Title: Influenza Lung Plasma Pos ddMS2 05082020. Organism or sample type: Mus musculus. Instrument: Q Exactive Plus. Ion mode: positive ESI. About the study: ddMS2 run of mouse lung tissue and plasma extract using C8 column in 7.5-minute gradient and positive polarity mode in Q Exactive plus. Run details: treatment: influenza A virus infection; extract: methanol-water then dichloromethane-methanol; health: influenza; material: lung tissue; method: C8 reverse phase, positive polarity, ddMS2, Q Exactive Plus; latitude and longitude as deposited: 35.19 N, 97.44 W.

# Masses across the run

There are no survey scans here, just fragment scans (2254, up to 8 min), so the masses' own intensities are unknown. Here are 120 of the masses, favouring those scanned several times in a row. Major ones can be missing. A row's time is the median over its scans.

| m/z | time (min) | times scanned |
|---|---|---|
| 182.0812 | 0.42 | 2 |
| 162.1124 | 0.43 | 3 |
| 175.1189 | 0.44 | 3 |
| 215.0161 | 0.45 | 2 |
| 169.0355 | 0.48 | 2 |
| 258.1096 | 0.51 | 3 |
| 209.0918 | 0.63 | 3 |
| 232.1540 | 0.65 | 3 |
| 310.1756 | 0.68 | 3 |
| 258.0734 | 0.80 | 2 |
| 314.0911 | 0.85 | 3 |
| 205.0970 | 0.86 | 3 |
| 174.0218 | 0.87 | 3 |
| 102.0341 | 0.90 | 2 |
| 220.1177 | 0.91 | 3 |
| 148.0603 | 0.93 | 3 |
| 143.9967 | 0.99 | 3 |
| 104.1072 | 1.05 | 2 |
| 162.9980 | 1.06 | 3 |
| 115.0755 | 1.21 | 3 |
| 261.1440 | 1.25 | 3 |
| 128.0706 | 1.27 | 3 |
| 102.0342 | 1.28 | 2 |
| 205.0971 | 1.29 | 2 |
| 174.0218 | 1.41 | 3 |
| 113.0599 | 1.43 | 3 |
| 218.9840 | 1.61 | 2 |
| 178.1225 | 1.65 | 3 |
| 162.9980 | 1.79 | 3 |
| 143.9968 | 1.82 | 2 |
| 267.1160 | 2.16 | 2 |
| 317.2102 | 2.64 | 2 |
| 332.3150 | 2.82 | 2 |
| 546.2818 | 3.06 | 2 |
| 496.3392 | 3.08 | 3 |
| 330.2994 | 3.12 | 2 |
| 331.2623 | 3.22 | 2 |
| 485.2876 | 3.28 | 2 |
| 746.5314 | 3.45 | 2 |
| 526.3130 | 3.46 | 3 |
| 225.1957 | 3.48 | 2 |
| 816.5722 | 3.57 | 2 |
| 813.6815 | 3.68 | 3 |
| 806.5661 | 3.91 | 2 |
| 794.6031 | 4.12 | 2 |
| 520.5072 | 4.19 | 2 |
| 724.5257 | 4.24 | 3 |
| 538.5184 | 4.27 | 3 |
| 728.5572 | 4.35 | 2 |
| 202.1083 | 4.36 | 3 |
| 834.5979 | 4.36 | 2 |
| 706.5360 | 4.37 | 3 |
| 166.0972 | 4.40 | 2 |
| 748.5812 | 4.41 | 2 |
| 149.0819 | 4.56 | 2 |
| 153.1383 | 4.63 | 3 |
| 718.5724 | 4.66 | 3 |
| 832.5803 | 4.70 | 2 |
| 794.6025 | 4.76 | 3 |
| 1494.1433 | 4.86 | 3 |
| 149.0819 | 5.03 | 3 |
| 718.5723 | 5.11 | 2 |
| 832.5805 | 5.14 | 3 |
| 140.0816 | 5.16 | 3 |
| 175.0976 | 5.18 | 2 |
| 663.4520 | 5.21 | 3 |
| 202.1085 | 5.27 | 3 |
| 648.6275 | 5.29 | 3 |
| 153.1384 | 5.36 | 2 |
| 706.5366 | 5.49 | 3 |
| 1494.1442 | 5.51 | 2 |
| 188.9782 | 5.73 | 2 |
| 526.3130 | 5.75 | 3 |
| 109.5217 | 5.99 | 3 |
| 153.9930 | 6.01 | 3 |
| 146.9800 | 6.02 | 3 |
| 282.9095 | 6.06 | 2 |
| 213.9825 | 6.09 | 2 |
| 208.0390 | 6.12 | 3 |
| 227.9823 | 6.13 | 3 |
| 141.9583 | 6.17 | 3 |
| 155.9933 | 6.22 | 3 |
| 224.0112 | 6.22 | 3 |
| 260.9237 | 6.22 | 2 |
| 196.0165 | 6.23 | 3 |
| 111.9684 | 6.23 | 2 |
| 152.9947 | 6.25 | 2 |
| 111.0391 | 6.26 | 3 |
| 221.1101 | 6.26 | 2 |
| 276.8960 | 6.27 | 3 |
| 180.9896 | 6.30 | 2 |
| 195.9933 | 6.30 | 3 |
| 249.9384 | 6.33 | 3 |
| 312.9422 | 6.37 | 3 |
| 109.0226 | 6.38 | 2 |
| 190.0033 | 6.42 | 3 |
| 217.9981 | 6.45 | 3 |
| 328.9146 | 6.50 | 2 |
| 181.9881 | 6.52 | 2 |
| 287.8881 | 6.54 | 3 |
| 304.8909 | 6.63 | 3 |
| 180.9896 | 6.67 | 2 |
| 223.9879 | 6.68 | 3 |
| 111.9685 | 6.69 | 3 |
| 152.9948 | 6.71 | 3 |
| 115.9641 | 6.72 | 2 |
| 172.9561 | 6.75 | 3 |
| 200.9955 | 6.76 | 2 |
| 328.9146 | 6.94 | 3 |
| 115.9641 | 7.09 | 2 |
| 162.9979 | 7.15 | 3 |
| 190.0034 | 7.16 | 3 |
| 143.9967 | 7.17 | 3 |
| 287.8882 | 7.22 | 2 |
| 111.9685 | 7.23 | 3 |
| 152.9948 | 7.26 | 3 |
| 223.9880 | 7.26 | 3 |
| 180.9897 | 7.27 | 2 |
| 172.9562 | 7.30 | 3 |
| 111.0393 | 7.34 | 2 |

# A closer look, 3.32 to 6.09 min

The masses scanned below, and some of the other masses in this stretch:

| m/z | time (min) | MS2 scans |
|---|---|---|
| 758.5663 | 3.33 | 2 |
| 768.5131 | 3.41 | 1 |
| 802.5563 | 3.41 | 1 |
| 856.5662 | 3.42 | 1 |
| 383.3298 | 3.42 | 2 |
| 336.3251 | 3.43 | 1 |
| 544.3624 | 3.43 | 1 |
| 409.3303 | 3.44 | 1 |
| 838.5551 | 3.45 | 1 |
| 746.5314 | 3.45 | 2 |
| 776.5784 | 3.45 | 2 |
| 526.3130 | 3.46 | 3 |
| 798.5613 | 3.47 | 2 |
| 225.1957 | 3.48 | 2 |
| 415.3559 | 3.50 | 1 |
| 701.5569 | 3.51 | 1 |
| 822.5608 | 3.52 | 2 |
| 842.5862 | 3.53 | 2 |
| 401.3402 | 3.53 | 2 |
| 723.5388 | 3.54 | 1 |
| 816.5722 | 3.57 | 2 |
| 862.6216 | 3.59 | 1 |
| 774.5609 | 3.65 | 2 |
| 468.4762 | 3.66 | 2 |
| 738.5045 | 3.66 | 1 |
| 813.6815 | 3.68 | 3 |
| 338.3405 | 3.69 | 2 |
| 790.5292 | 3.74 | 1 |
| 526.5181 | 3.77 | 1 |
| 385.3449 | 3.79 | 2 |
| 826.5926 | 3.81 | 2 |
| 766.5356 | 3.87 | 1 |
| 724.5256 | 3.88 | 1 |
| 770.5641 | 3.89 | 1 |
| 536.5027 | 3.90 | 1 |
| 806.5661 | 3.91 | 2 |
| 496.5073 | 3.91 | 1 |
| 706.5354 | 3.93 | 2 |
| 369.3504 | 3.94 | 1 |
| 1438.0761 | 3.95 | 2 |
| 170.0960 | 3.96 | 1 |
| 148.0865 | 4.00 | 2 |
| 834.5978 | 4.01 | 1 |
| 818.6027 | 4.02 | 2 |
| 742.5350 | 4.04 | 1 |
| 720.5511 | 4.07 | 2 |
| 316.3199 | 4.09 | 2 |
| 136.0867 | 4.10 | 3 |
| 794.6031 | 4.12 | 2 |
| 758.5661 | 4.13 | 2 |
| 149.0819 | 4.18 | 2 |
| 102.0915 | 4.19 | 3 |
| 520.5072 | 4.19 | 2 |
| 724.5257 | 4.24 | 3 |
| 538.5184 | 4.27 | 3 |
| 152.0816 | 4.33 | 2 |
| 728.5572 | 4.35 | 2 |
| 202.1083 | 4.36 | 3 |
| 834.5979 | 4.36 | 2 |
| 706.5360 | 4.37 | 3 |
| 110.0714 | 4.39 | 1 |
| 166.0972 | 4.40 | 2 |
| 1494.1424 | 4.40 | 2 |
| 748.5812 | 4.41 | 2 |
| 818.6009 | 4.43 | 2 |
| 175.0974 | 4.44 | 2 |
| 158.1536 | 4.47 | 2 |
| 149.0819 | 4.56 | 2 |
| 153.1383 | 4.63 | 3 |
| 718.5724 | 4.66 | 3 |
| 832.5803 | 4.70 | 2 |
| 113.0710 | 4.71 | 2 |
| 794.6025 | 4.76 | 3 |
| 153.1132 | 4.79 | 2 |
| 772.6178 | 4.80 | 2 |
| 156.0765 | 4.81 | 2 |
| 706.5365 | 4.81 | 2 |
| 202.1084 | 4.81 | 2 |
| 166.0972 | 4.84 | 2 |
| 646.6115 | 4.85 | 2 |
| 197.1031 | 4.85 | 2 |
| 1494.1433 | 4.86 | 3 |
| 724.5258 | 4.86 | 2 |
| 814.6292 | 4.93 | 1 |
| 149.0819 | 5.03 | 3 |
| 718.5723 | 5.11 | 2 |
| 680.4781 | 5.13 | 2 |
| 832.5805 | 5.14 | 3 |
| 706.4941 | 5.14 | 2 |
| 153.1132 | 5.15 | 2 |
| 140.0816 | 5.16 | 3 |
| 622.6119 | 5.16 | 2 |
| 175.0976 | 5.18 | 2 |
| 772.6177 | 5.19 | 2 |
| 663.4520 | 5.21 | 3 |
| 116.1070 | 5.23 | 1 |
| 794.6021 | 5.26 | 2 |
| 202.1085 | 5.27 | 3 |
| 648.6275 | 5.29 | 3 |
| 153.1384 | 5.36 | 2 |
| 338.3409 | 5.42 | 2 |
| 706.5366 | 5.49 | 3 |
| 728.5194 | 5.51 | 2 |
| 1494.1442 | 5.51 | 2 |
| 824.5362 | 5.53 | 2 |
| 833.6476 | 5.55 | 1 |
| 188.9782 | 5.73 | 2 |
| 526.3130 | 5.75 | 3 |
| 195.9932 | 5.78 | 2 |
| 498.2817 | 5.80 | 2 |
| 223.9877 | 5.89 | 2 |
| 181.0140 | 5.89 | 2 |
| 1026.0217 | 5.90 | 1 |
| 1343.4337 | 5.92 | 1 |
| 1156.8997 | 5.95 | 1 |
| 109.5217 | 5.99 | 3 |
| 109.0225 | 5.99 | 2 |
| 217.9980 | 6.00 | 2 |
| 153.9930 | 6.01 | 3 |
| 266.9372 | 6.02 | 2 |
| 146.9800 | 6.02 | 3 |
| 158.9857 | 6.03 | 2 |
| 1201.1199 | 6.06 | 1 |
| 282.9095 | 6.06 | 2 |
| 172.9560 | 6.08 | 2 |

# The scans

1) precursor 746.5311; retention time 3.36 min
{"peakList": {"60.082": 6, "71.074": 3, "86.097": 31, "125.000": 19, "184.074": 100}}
Lipid PC 32:2;O (C40H76NO9P, [M+H]+); chains and positions are not fixed.
Fragment ions:
- 184.074: C5H15NO4P+
- 125.000: C2H6O4P+
- 86.097: C5H12N+
- 60.082: C3H10N+

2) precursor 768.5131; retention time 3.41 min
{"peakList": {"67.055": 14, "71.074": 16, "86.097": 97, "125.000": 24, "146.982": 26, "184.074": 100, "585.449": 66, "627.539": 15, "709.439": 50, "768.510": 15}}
Comes out with scan 1, and together they fit one molecule, C40H76NO9P, as [M+H]+ there and [M+Na]+ here. That would make the ion C40H76NNaO9P+.
Fragment ions:
- 768.510: C40H76NNaO9P+ (precursor)
- 146.982: C2H5NaO4P+
- 86.097: C5H12N+
- 67.055: C5H7+

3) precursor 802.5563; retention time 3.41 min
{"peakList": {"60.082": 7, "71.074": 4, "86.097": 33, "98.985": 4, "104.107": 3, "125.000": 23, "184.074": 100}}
Fragments with one fitting formula: 86.097 C5H12N+, 60.082 C3H10N+.

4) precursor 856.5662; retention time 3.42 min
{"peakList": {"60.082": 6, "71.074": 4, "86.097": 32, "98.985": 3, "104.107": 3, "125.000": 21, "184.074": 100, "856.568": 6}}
Fragments with one fitting formula: 86.097 C5H12N+, 60.082 C3H10N+.

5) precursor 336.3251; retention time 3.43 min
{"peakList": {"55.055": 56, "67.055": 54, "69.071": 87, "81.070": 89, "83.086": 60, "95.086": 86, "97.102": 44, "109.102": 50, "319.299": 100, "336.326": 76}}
Tentatively the lipid FA 22:2 amide (C22H41NO, [M+H]+).
Fragment ions:
- 336.326: C22H42NO+ (precursor)
- 319.299: C22H39O+ (NH3 lost)
- 109.102: C8H13+
- 97.102: C7H13+
- 95.086: C7H11+
- 83.086: C6H11+
- 81.070: C6H9+
- 69.071: C5H9+
- 67.055: C5H7+
- 55.055: C4H7+

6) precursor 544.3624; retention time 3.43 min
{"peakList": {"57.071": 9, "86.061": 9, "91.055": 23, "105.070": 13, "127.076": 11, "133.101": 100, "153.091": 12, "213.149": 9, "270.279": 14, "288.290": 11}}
Best ion formula, uncertain: C32H50NO6+.
Fragment ions:
- 288.290: C17H38NO2+
- 270.279: C17H36NO+
- 213.149: C12H21O3+
- 153.091: C9H13O2+
- 133.101: C10H13+
- 127.076: C7H11O2+
- 105.070: C8H9+
- 91.055: C7H7+
- 57.071: C4H9+

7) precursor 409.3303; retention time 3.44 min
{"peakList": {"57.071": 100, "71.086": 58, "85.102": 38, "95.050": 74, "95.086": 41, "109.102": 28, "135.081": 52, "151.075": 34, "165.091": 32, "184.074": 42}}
Fragments with one fitting formula: 109.102 C8H13+, 95.086 C7H11+, 95.050 C6H7O+, 85.102 C6H13+, 71.086 C5H11+, 57.071 C4H9+.

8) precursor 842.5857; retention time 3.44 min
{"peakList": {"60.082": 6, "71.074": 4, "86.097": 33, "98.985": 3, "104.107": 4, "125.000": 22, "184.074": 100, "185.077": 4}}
Tentatively the lipid PC 38:4;O2 (C46H84NO10P, [M+H]+).
Fragment ions:
- 184.074: C5H15NO4P+
- 125.000: C2H6O4P+
- 86.097: C5H12N+
- 60.082: C3H10N+

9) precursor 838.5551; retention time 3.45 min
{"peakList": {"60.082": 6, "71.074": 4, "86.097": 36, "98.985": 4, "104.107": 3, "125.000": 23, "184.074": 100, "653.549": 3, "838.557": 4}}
Best ion formula, uncertain: C46H81NO10P+. Class: Glycerophospholipids. A better scan would help confirm this.
Fragment ions:
- 838.557: C46H81NO10P+ (precursor)
- 184.074: C5H15NO4P+
- 125.000: C2H6O4P+
- 86.097: C5H12N+
- 60.082: C3H10N+

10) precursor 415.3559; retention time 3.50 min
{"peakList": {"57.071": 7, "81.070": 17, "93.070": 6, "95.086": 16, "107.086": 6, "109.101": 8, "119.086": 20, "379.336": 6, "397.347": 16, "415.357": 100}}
The ion is C28H47O2+. Class: Steroids and steroid derivatives.
Fragment ions:
- 415.357: C28H47O2+ (precursor)
- 397.347: C28H45O+ (H2O lost)
- 379.336: C28H43+ (2 H2O lost)
- 119.086: C9H11+
- 109.101: C8H13+
- 107.086: C8H11+
- 95.086: C7H11+
- 93.070: C7H9+
- 81.070: C6H9+
- 57.071: C4H9+

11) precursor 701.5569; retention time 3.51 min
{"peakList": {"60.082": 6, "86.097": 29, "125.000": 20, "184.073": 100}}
sphingomyelin; SM 34:2;O2; C39H77N2O6P; [M+H]+.
Fragment ions:
- 184.073: C5H15NO4P+
- 125.000: C2H6O4P+
- 86.097: C5H12N+
- 60.082: C3H10N+

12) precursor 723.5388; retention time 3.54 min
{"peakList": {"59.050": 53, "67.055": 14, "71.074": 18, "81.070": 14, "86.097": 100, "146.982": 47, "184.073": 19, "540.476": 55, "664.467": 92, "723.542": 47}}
Comes out with scan 11, and the two masses fit one molecule, C39H77N2O6P, as [M+H]+ there and [M+Na]+ here. That would make the ion C39H77N2NaO6P+.
Fragment ions:
- 723.542: C39H77N2NaO6P+ (precursor)
- 540.476: C34H63NNaO2+
- 146.982: C2H5NaO4P+
- 86.097: C5H12N+
- 81.070: C6H9+
- 67.055: C5H7+
- 59.050: C3H7O+

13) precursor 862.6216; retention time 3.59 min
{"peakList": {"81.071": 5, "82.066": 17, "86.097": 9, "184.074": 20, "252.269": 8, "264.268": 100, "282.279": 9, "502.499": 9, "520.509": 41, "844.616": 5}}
C46H88NO13+; most likely C46H87NO13 as [M+H]+. No structure assigned. Class: Sphingolipids.
Fragment ions:
- 844.616: C46H86NO12+ (H2O lost)
- 520.509: C34H66NO2+
- 502.499: C34H64NO+
- 264.268: C18H34N+
- 252.269: C17H34N+
- 86.097: C5H12N+
- 82.066: C5H8N+
- 81.071: C6H9+

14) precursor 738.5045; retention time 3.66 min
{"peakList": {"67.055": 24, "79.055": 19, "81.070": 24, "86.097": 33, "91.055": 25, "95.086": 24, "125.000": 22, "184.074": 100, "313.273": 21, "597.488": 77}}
The ion is C41H73NO8P+. Class: Glycerophospholipids.
Fragment ions:
- 184.074: C5H15NO4P+
- 125.000: C2H6O4P+
- 95.086: C7H11+
- 91.055: C7H7+
- 86.097: C5H12N+
- 81.070: C6H9+
- 79.055: C6H7+
- 67.055: C5H7+

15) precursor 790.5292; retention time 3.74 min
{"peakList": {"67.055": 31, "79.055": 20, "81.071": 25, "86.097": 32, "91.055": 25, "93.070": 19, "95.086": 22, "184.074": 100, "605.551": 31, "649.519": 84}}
Best ion formula, uncertain: C43H78NNaO8P+. This ion alone may not settle the call.
Fragment ions:
- 649.519: C41H70NaO4+
- 95.086: C7H11+
- 93.070: C7H9+
- 91.055: C7H7+
- 86.097: C5H12N+
- 81.071: C6H9+
- 79.055: C6H7+
- 67.055: C5H7+

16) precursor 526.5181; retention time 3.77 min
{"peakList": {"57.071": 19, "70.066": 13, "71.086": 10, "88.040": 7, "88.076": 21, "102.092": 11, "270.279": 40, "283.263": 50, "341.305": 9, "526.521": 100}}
The ion is C33H68NO3+.
Fragment ions:
- 526.521: C33H68NO3+ (precursor)
- 341.305: C21H41O3+
- 283.263: C18H35O2+
- 270.279: C17H36NO+
- 71.086: C5H11+
- 57.071: C4H9+

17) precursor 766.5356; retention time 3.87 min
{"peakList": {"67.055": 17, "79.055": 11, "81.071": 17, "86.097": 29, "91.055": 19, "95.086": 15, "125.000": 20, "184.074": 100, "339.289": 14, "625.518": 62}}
The ion is C41H78NNaO8P+. Class: Glycerophospholipids. This ion alone may not settle the call.
Fragment ions:
- 625.518: C39H70NaO4+
- 95.086: C7H11+
- 91.055: C7H7+
- 86.097: C5H12N+
- 81.071: C6H9+
- 79.055: C6H7+
- 67.055: C5H7+

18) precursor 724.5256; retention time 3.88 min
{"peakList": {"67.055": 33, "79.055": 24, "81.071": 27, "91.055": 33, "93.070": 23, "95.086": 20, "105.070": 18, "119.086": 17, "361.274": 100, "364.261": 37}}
Lipid PE O-36:5 (C41H74NO7P, [M+H]+); chains and positions are not fixed.
Fragment ions:
- 364.261: C18H39NO4P+
- 361.274: C23H37O3+
- 119.086: C9H11+
- 105.070: C8H9+
- 95.086: C7H11+
- 93.070: C7H9+
- 91.055: C7H7+
- 81.071: C6H9+
- 79.055: C6H7+
- 67.055: C5H7+

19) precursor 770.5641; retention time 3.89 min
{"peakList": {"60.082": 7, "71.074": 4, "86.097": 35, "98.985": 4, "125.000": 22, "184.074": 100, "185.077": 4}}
The ion is C43H81NO8P+. Class: Glycerophospholipids.
Fragment ions:
- 184.074: C5H15NO4P+
- 125.000: C2H6O4P+
- 86.097: C5H12N+
- 60.082: C3H10N+

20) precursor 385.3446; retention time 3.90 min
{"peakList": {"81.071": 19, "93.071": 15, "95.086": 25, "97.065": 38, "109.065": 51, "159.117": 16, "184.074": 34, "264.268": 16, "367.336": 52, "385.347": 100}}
The ion is best explained as C27H45O+.
Fragment ions:
- 385.347: C27H45O+ (precursor)
- 367.336: C27H43+ (H2O lost)
- 159.117: C12H15+
- 109.065: C7H9O+
- 97.065: C6H9O+
- 95.086: C7H11+
- 93.071: C7H9+
- 81.071: C6H9+

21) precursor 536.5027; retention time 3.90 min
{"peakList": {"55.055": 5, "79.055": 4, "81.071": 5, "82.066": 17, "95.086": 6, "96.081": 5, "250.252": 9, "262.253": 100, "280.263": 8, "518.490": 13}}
C34H66NO3+; most likely C34H65NO3 as [M+H]+. No structure assigned. Class: Sphingolipids.
Fragment ions:
- 280.263: C18H34NO+
- 262.253: C18H32N+
- 96.081: C6H10N+
- 95.086: C7H11+
- 82.066: C5H8N+
- 81.071: C6H9+
- 79.055: C6H7+
- 55.055: C4H7+

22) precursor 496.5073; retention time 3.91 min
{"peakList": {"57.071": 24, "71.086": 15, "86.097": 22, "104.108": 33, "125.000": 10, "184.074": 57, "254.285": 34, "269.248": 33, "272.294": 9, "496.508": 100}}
Fragments with one fitting formula: 104.108 C5H14NO+, 86.097 C5H12N+, 71.086 C5H11+, 57.071 C4H9+. Possible markers: 104.108 (choline).

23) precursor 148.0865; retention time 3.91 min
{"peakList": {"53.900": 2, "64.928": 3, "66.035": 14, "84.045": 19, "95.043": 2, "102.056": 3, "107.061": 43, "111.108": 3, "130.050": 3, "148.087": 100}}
The ion is C8H10N3+.
Fragment ions:
- 148.087: C8H10N3+ (precursor)
- 107.061: C6H7N2+ (C2H3N lost)
- 66.035: C4H4N+ (C4H6N2 lost)

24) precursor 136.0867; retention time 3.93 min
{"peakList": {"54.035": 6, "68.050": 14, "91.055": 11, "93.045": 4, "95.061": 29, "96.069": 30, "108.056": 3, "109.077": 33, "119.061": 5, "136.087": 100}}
The ion is C7H10N3+.
Fragment ions:
- 136.087: C7H10N3+ (precursor)
- 119.061: C7H7N2+ (NH3 lost)
- 109.077: C6H9N2+ (HCN lost)
- 108.056: C5H6N3+ (C2H4 lost)
- 95.061: C5H7N2+ (C2H3N lost)
- 93.045: C5H5N2+ (C2H5N lost)
- 68.050: C4H6N+ (C3H4N2 lost)
- 54.035: C3H4N+ (C4H6N2 lost)

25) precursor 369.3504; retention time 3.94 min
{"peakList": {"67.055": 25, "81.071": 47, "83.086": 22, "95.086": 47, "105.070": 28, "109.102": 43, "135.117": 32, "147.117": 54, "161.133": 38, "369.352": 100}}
The ion is C27H45+. Class: Steroids and steroid derivatives.
Fragment ions:
- 369.352: C27H45+ (precursor)
- 161.133: C12H17+
- 147.117: C11H15+
- 135.117: C10H15+
- 109.102: C8H13+
- 105.070: C8H9+
- 95.086: C7H11+
- 83.086: C6H11+
- 81.071: C6H9+
- 67.055: C5H7+

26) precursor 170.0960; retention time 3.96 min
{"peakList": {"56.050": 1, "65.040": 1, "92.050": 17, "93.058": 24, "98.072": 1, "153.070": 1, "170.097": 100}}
The ion is C12H12N+.
Fragment ions:
- 170.097: C12H12N+ (precursor)
- 153.070: C12H9+ (NH3 lost)
- 93.058: C6H7N+•
- 92.050: C6H6N+ (C6H6 lost)
- 65.040: C5H5+

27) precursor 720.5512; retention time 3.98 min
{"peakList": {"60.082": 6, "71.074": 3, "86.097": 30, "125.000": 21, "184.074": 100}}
PC 31:0, C39H78NO8P, [M+H]+; phosphatidylcholine by its class-specific fragments.
Fragment ions:
- 184.074: C5H15NO4P+
- 125.000: C2H6O4P+
- 86.097: C5H12N+
- 60.082: C3H10N+

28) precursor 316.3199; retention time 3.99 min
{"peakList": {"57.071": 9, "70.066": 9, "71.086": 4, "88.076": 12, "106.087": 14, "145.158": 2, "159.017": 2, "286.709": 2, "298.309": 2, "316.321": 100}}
The ion is C19H42NO2+.
Fragment ions:
- 316.321: C19H42NO2+ (precursor)
- 71.086: C5H11+
- 57.071: C4H9+

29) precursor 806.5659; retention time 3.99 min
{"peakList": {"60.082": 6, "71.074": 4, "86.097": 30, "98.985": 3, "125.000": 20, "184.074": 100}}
Lipid PC 38:6 (C46H80NO8P, [M+H]+); chains and positions are not fixed.
Fragment ions:
- 184.074: C5H15NO4P+
- 125.000: C2H6O4P+
- 86.097: C5H12N+
- 60.082: C3H10N+

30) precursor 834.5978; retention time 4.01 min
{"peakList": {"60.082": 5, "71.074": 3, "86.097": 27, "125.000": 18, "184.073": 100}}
Lipid: PC 40:6 (C48H84NO8P, [M+H]+).
Fragment ions:
- 184.073: C5H15NO4P+
- 125.000: C2H6O4P+
- 86.097: C5H12N+
- 60.082: C3H10N+

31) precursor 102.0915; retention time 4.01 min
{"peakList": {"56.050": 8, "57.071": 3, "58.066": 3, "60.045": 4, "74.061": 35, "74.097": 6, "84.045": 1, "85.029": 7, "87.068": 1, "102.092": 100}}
The ion is C5H12NO+. Class: Carboxylic acids and derivatives.
Fragment ions:
- 102.092: C5H12NO+ (precursor)
- 74.097: C4H12N+ (CO lost)
- 74.061: C3H8NO+ (C2H4 lost)
- 60.045: C2H6NO+ (C3H6 lost)
- 58.066: C3H8N+ (C2H4O lost)
- 57.071: C4H9+ (CH3NO lost)
- 56.050: C3H6N+ (C2H6O lost)

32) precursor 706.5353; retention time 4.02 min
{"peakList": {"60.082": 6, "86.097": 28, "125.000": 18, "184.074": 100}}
Fragments are those of a phosphatidylcholine. Mass fits PC 30:0, C38H76NO8P, as [M+H]+. Sum composition; the individual chains are not resolved.
Fragment ions:
- 184.074: C5H15NO4P+
- 125.000: C2H6O4P+
- 86.097: C5H12N+
- 60.082: C3H10N+

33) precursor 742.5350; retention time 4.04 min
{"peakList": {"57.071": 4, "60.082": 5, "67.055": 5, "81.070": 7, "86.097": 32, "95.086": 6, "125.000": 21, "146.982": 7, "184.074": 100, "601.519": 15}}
Appears at about the same time as scan 27, and the two masses fit one molecule, C39H78NO8P, as [M+H]+ there and [M+Na]+ here. The ion is then C39H78NNaO8P+.
Fragment ions:
- 601.519: C37H70NaO4+
- 146.982: C2H5NaO4P+
- 95.086: C7H11+
- 86.097: C5H12N+
- 81.070: C6H9+
- 67.055: C5H7+
- 60.082: C3H10N+
- 57.071: C4H9+

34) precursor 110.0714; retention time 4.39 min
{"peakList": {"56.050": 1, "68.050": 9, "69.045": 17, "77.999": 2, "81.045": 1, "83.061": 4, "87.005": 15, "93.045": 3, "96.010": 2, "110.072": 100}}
The ion is C5H8N3+.
Fragment ions:
- 110.072: C5H8N3+ (precursor)
- 93.045: C5H5N2+ (NH3 lost)
- 83.061: C4H7N2+ (HCN lost)
- 81.045: C4H5N2+ (CH3N lost)
- 69.045: C3H5N2+ (C2H3N lost)
- 68.050: C4H6N+ (CH2N2 lost)
- 56.050: C3H6N+ (C2H2N2 lost)

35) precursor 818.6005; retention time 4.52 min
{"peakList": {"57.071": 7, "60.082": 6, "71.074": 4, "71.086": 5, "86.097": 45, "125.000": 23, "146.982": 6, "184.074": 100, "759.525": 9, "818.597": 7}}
C48H85NO7P+; most likely C48H84NO7P as [M+H]+. No structure assigned. Class: Glycerophospholipids.
Fragment ions:
- 184.074: C5H15NO4P+
- 125.000: C2H6O4P+
- 86.097: C5H12N+
- 71.086: C5H11+
- 60.082: C3H10N+
- 57.071: C4H9+

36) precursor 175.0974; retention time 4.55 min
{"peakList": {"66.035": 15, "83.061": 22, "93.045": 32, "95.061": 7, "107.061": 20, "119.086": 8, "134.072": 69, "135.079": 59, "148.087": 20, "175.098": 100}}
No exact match. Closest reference: a known compound, CCc1noc(C2CN=CNC2)n1 ([M+H-H2O]+ 163.0978), shifted by +12.0000 (+C). Ion formula C9H11N4+. The scaffold is a hypothesis.
Fragment ions:
- 175.098: C9H11N4+ (precursor)
- 148.087: C8H10N3+ (HCN lost)
- 135.079: C7H9N3+•
- 134.072: C7H8N3+ (C2H3N lost)
- 107.061: C6H7N2+ (C3H4N2 lost)
- 95.061: C5H7N2+ (C4H4N2 lost)
- 93.045: C5H5N2+ (C4H6N2 lost)
- 66.035: C4H4N+

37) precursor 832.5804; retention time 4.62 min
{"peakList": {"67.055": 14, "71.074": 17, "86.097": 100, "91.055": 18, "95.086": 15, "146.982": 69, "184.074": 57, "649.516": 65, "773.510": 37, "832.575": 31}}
Best ion formula, uncertain: C46H84NNaO8P+. Class: Glycerophospholipids.
Fragment ions:
- 773.510: C43H75NaO8P+ (C3H9N lost)
- 146.982: C2H5NaO4P+
- 95.086: C7H11+
- 91.055: C7H7+
- 86.097: C5H12N+
- 67.055: C5H7+

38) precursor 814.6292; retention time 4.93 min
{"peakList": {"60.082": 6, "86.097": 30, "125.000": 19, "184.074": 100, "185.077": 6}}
PC 38:2, C46H88NO8P, [M+H]+; phosphatidylcholine by its class-specific fragments.
Fragment ions:
- 184.074: C5H15NO4P+
- 125.000: C2H6O4P+
- 86.097: C5H12N+
- 60.082: C3H10N+

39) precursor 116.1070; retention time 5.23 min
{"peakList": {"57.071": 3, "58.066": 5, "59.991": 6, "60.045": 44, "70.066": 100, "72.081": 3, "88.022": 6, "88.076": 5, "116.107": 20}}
The ion is C6H14NO+.
Fragment ions:
- 116.107: C6H14NO+ (precursor)
- 88.076: C4H10NO+ (C2H4 lost)
- 70.066: C4H8N+ (C2H6O lost)
- 60.045: C2H6NO+ (C4H8 lost)
- 58.066: C3H8N+ (C3H6O lost)

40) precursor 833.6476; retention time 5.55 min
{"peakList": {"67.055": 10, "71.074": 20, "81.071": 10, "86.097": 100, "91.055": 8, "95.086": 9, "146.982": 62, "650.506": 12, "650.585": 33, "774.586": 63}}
C47H91N2NaO6P+; most likely C47H91N2O6P as [M+Na]+. No structure assigned.
Fragment ions:
- 146.982: C2H5NaO4P+
- 95.086: C7H11+
- 91.055: C7H7+
- 86.097: C5H12N+
- 81.071: C6H9+
- 67.055: C5H7+

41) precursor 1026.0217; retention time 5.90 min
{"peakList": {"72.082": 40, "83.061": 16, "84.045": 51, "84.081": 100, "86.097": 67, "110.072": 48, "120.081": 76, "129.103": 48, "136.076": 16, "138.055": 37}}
Fragments with one fitting formula: 120.081 C8H10N+, 110.072 C5H8N3+, 86.097 C5H12N+, 84.081 C5H10N+, 84.045 C4H6NO+, 83.061 C4H7N2+, 72.082 C4H10N+. Possible markers: 120.081 (phenylalanine immonium), 110.072 (histidine immonium), 86.097 (leucine or isoleucine immonium).

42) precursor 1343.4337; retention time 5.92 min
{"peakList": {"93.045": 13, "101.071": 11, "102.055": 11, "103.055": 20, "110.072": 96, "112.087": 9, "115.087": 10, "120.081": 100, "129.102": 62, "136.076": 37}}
Fragments with one fitting formula: 120.081 C8H10N+, 115.087 C5H11N2O+, 112.087 C5H10N3+, 110.072 C5H8N3+, 103.055 C8H7+, 102.055 C4H8NO2+, 101.071 C4H9N2O+, 93.045 C5H5N2+. Possible markers: 120.081 (phenylalanine immonium), 110.072 (histidine immonium).

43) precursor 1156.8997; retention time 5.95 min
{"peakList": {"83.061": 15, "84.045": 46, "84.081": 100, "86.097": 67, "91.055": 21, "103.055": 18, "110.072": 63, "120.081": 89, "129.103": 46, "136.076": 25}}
Fragments with one fitting formula: 120.081 C8H10N+, 110.072 C5H8N3+, 103.055 C8H7+, 91.055 C7H7+, 86.097 C5H12N+, 84.081 C5H10N+, 84.045 C4H6NO+, 83.061 C4H7N2+. Possible markers: 120.081 (phenylalanine immonium), 110.072 (histidine immonium), 91.055 (benzyl or tropylium).

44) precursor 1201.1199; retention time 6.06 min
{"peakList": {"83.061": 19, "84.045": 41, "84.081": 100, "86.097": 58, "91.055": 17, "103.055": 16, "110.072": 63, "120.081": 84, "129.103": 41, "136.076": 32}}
Fragments with one fitting formula: 120.081 C8H10N+, 110.072 C5H8N3+, 103.055 C8H7+, 91.055 C7H7+, 86.097 C5H12N+, 84.081 C5H10N+, 84.045 C4H6NO+, 83.061 C4H7N2+. Possible markers: 120.081 (phenylalanine immonium), 110.072 (histidine immonium), 91.055 (benzyl or tropylium).

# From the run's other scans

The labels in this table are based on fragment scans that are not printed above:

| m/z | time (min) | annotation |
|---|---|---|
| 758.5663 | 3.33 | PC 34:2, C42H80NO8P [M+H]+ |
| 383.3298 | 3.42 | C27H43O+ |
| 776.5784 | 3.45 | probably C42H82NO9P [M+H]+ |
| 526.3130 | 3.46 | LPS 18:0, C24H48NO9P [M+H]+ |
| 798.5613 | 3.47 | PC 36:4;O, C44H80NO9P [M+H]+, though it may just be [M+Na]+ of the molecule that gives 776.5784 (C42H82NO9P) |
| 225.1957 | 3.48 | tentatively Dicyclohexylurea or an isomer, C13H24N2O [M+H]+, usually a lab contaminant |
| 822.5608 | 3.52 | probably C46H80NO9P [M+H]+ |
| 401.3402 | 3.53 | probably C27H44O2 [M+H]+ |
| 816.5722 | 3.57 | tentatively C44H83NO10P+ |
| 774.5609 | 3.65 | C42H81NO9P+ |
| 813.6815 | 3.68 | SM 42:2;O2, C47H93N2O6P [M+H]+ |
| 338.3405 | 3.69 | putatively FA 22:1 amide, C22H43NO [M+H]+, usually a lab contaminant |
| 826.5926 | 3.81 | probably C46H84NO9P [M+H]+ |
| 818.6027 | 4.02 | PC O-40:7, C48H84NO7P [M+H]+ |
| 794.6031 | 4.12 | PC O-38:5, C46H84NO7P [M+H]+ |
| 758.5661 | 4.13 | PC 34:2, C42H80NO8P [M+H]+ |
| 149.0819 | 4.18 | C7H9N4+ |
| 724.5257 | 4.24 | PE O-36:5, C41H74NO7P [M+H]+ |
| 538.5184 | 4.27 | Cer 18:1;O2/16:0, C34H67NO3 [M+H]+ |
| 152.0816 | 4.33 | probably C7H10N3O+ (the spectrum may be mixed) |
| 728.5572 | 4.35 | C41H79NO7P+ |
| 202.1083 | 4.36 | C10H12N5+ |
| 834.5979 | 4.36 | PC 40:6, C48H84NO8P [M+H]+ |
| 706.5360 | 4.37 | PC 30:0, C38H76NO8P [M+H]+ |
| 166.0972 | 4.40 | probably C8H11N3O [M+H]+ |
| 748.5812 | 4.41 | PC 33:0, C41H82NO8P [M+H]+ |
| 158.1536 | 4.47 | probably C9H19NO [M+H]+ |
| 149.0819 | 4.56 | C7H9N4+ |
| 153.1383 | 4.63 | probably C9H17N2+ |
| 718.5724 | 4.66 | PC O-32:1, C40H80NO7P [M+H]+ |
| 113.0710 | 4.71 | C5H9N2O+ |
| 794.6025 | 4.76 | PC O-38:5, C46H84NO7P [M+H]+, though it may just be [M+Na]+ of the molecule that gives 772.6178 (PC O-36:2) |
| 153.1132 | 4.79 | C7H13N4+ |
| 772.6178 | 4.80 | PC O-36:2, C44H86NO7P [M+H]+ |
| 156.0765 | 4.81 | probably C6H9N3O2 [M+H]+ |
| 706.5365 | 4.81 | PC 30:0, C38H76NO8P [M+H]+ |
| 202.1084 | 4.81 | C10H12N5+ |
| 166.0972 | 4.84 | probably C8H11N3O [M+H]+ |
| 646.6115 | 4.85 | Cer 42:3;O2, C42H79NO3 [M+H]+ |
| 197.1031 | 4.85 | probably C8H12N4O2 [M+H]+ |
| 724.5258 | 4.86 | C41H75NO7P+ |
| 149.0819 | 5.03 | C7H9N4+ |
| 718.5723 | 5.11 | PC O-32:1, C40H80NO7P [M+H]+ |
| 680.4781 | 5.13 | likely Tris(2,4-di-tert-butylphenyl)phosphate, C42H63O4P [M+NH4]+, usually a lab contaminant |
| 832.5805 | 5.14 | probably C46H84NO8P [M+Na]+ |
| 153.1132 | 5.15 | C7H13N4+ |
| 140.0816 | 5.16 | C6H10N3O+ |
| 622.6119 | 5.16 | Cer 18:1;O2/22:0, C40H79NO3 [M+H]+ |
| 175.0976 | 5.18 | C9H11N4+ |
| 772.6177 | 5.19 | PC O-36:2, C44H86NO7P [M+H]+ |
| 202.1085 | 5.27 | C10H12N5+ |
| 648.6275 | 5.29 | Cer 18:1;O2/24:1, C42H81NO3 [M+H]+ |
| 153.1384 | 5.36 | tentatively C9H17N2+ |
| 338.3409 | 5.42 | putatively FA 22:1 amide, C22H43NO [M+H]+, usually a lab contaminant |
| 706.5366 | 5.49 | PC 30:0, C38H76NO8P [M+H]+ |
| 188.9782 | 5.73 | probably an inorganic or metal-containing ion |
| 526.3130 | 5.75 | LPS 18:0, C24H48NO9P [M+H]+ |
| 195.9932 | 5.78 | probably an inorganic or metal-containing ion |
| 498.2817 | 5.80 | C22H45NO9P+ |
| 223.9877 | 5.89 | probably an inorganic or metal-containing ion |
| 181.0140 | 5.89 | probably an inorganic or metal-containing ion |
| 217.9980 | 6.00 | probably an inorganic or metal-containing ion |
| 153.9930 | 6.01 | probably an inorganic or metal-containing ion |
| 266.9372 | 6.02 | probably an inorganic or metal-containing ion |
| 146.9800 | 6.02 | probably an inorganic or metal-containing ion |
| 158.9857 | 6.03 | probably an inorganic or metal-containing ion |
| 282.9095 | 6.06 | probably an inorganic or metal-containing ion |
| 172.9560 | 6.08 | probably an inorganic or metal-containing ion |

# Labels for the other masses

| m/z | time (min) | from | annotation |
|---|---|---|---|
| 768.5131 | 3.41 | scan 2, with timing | probably [M+Na]+ of the molecule that gives 746.5314 (PC 32:2;O) |
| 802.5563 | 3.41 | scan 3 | not assigned |
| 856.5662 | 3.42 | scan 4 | not assigned |
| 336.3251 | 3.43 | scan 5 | tentatively FA 22:2 amide, C22H41NO [M+H]+, usually a lab contaminant |
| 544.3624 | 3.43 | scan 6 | tentatively C32H50NO6+ |
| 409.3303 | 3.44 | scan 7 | not assigned |
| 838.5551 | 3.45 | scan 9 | tentatively C46H81NO10P+ |
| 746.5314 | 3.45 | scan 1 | PC 32:2;O, C40H76NO9P [M+H]+ |
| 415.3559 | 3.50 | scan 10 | C28H47O2+ |
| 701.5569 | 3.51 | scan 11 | SM 34:2;O2, C39H77N2O6P [M+H]+ |
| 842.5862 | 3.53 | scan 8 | tentatively PC 38:4;O2, C46H84NO10P [M+H]+ |
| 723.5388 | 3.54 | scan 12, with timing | probably [M+Na]+ of the molecule that gives 701.5569 (SM 34:2;O2) |
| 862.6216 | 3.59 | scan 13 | probably C46H87NO13 [M+H]+ |
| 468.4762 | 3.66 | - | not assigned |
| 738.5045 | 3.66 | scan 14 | C41H73NO8P+ |
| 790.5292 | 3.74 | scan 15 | tentatively C43H78NNaO8P+ |
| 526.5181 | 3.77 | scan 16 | C33H68NO3+ |
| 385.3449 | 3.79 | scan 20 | C27H45O+ |
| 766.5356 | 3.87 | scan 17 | probably C41H78NNaO8P+ |
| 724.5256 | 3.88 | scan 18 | PE O-36:5, C41H74NO7P [M+H]+ |
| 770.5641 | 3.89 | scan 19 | C43H81NO8P+ |
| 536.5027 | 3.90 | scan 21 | probably C34H65NO3 [M+H]+ |
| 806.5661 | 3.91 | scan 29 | PC 38:6, C46H80NO8P [M+H]+ |
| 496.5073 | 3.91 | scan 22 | not assigned |
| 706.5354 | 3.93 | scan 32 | PC 30:0, C38H76NO8P [M+H]+ |
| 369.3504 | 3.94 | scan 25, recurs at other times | C27H45+ (perhaps background, or a peak's tail) |
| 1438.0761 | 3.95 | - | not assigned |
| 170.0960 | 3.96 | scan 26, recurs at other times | C12H12N+ (perhaps background, or a peak's tail) |
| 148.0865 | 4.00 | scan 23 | C8H10N3+ |
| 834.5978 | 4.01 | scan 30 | PC 40:6, C48H84NO8P [M+H]+ |
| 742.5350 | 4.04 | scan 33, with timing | probably [M+Na]+ of the molecule that gives 720.5511 (PC 31:0) |
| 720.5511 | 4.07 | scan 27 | PC 31:0, C39H78NO8P [M+H]+ |
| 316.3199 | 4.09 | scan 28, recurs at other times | C19H42NO2+ (perhaps background, or a peak's tail) |
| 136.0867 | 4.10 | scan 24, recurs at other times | C7H10N3+ (perhaps background, or a peak's tail) |
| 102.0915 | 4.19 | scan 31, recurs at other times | C5H12NO+ (perhaps background, or a peak's tail) |
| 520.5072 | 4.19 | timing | probably [M+H-H2O]+ of the molecule that gives 538.5184 (Cer 18:1;O2/16:0) |
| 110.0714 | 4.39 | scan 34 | C5H8N3+ |
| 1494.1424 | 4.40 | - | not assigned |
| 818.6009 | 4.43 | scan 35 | probably C48H84NO7P [M+H]+ |
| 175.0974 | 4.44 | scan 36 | C9H11N4+ |
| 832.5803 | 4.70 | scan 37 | tentatively C46H84NNaO8P+ |
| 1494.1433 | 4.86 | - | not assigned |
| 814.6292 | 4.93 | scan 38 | PC 38:2, C46H88NO8P [M+H]+ |
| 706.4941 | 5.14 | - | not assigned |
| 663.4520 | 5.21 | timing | probably [M+H]+ of the molecule that gives 680.4781 (likely Tris(2,4-di-tert-butylphenyl)phosphate), usually a lab contaminant |
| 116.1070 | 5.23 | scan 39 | C6H14NO+ |
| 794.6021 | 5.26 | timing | probably [M+Na]+ of the molecule that gives 772.6177 (PC O-36:2) |
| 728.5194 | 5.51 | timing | probably [M+Na]+ of the molecule that gives 706.5366 (PC 30:0) |
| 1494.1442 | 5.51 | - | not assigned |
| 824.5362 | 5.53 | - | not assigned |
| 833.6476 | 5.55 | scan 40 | probably C47H91N2O6P [M+Na]+ |
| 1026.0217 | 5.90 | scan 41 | not assigned |
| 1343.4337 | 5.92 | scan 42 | not assigned |
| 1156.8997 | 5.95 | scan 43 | not assigned |
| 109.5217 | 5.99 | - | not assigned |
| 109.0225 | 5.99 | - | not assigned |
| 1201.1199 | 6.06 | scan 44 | not assigned |

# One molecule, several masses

- At 3.45 min, 2 masses probably come from one molecule, PC 32:2;O (C40H76NO9P): 746.5314 [M+H]+ and 768.5131 [M+Na]+.
- At 3.51 min, 2 masses probably come from one molecule, SM 34:2;O2 (C39H77N2O6P): 701.5569 [M+H]+ and 723.5388 [M+Na]+.
- At 4.07 min, 2 masses probably come from one molecule, PC 31:0 (C39H78NO8P): 720.5511 [M+H]+ and 742.5350 [M+Na]+.
- At 4.27 min, 2 masses probably come from one molecule, Cer 18:1;O2/16:0 (C34H67NO3): 538.5184 [M+H]+ and 520.5072 [M+H-H2O]+.
- At 5.13 min, 2 masses probably come from one molecule, likely Tris(2,4-di-tert-butylphenyl)phosphate (C42H63O4P), usually a lab contaminant: 680.4781 [M+NH4]+ and 663.4520 [M+H]+.
- At 5.19 min, 2 masses probably come from one molecule, PC O-36:2 (C44H86NO7P): 772.6177 [M+H]+ and 794.6021 [M+Na]+.
- At 5.49 min, 2 masses probably come from one molecule, PC 30:0 (C38H76NO8P): 706.5366 [M+H]+ and 728.5194 [M+Na]+.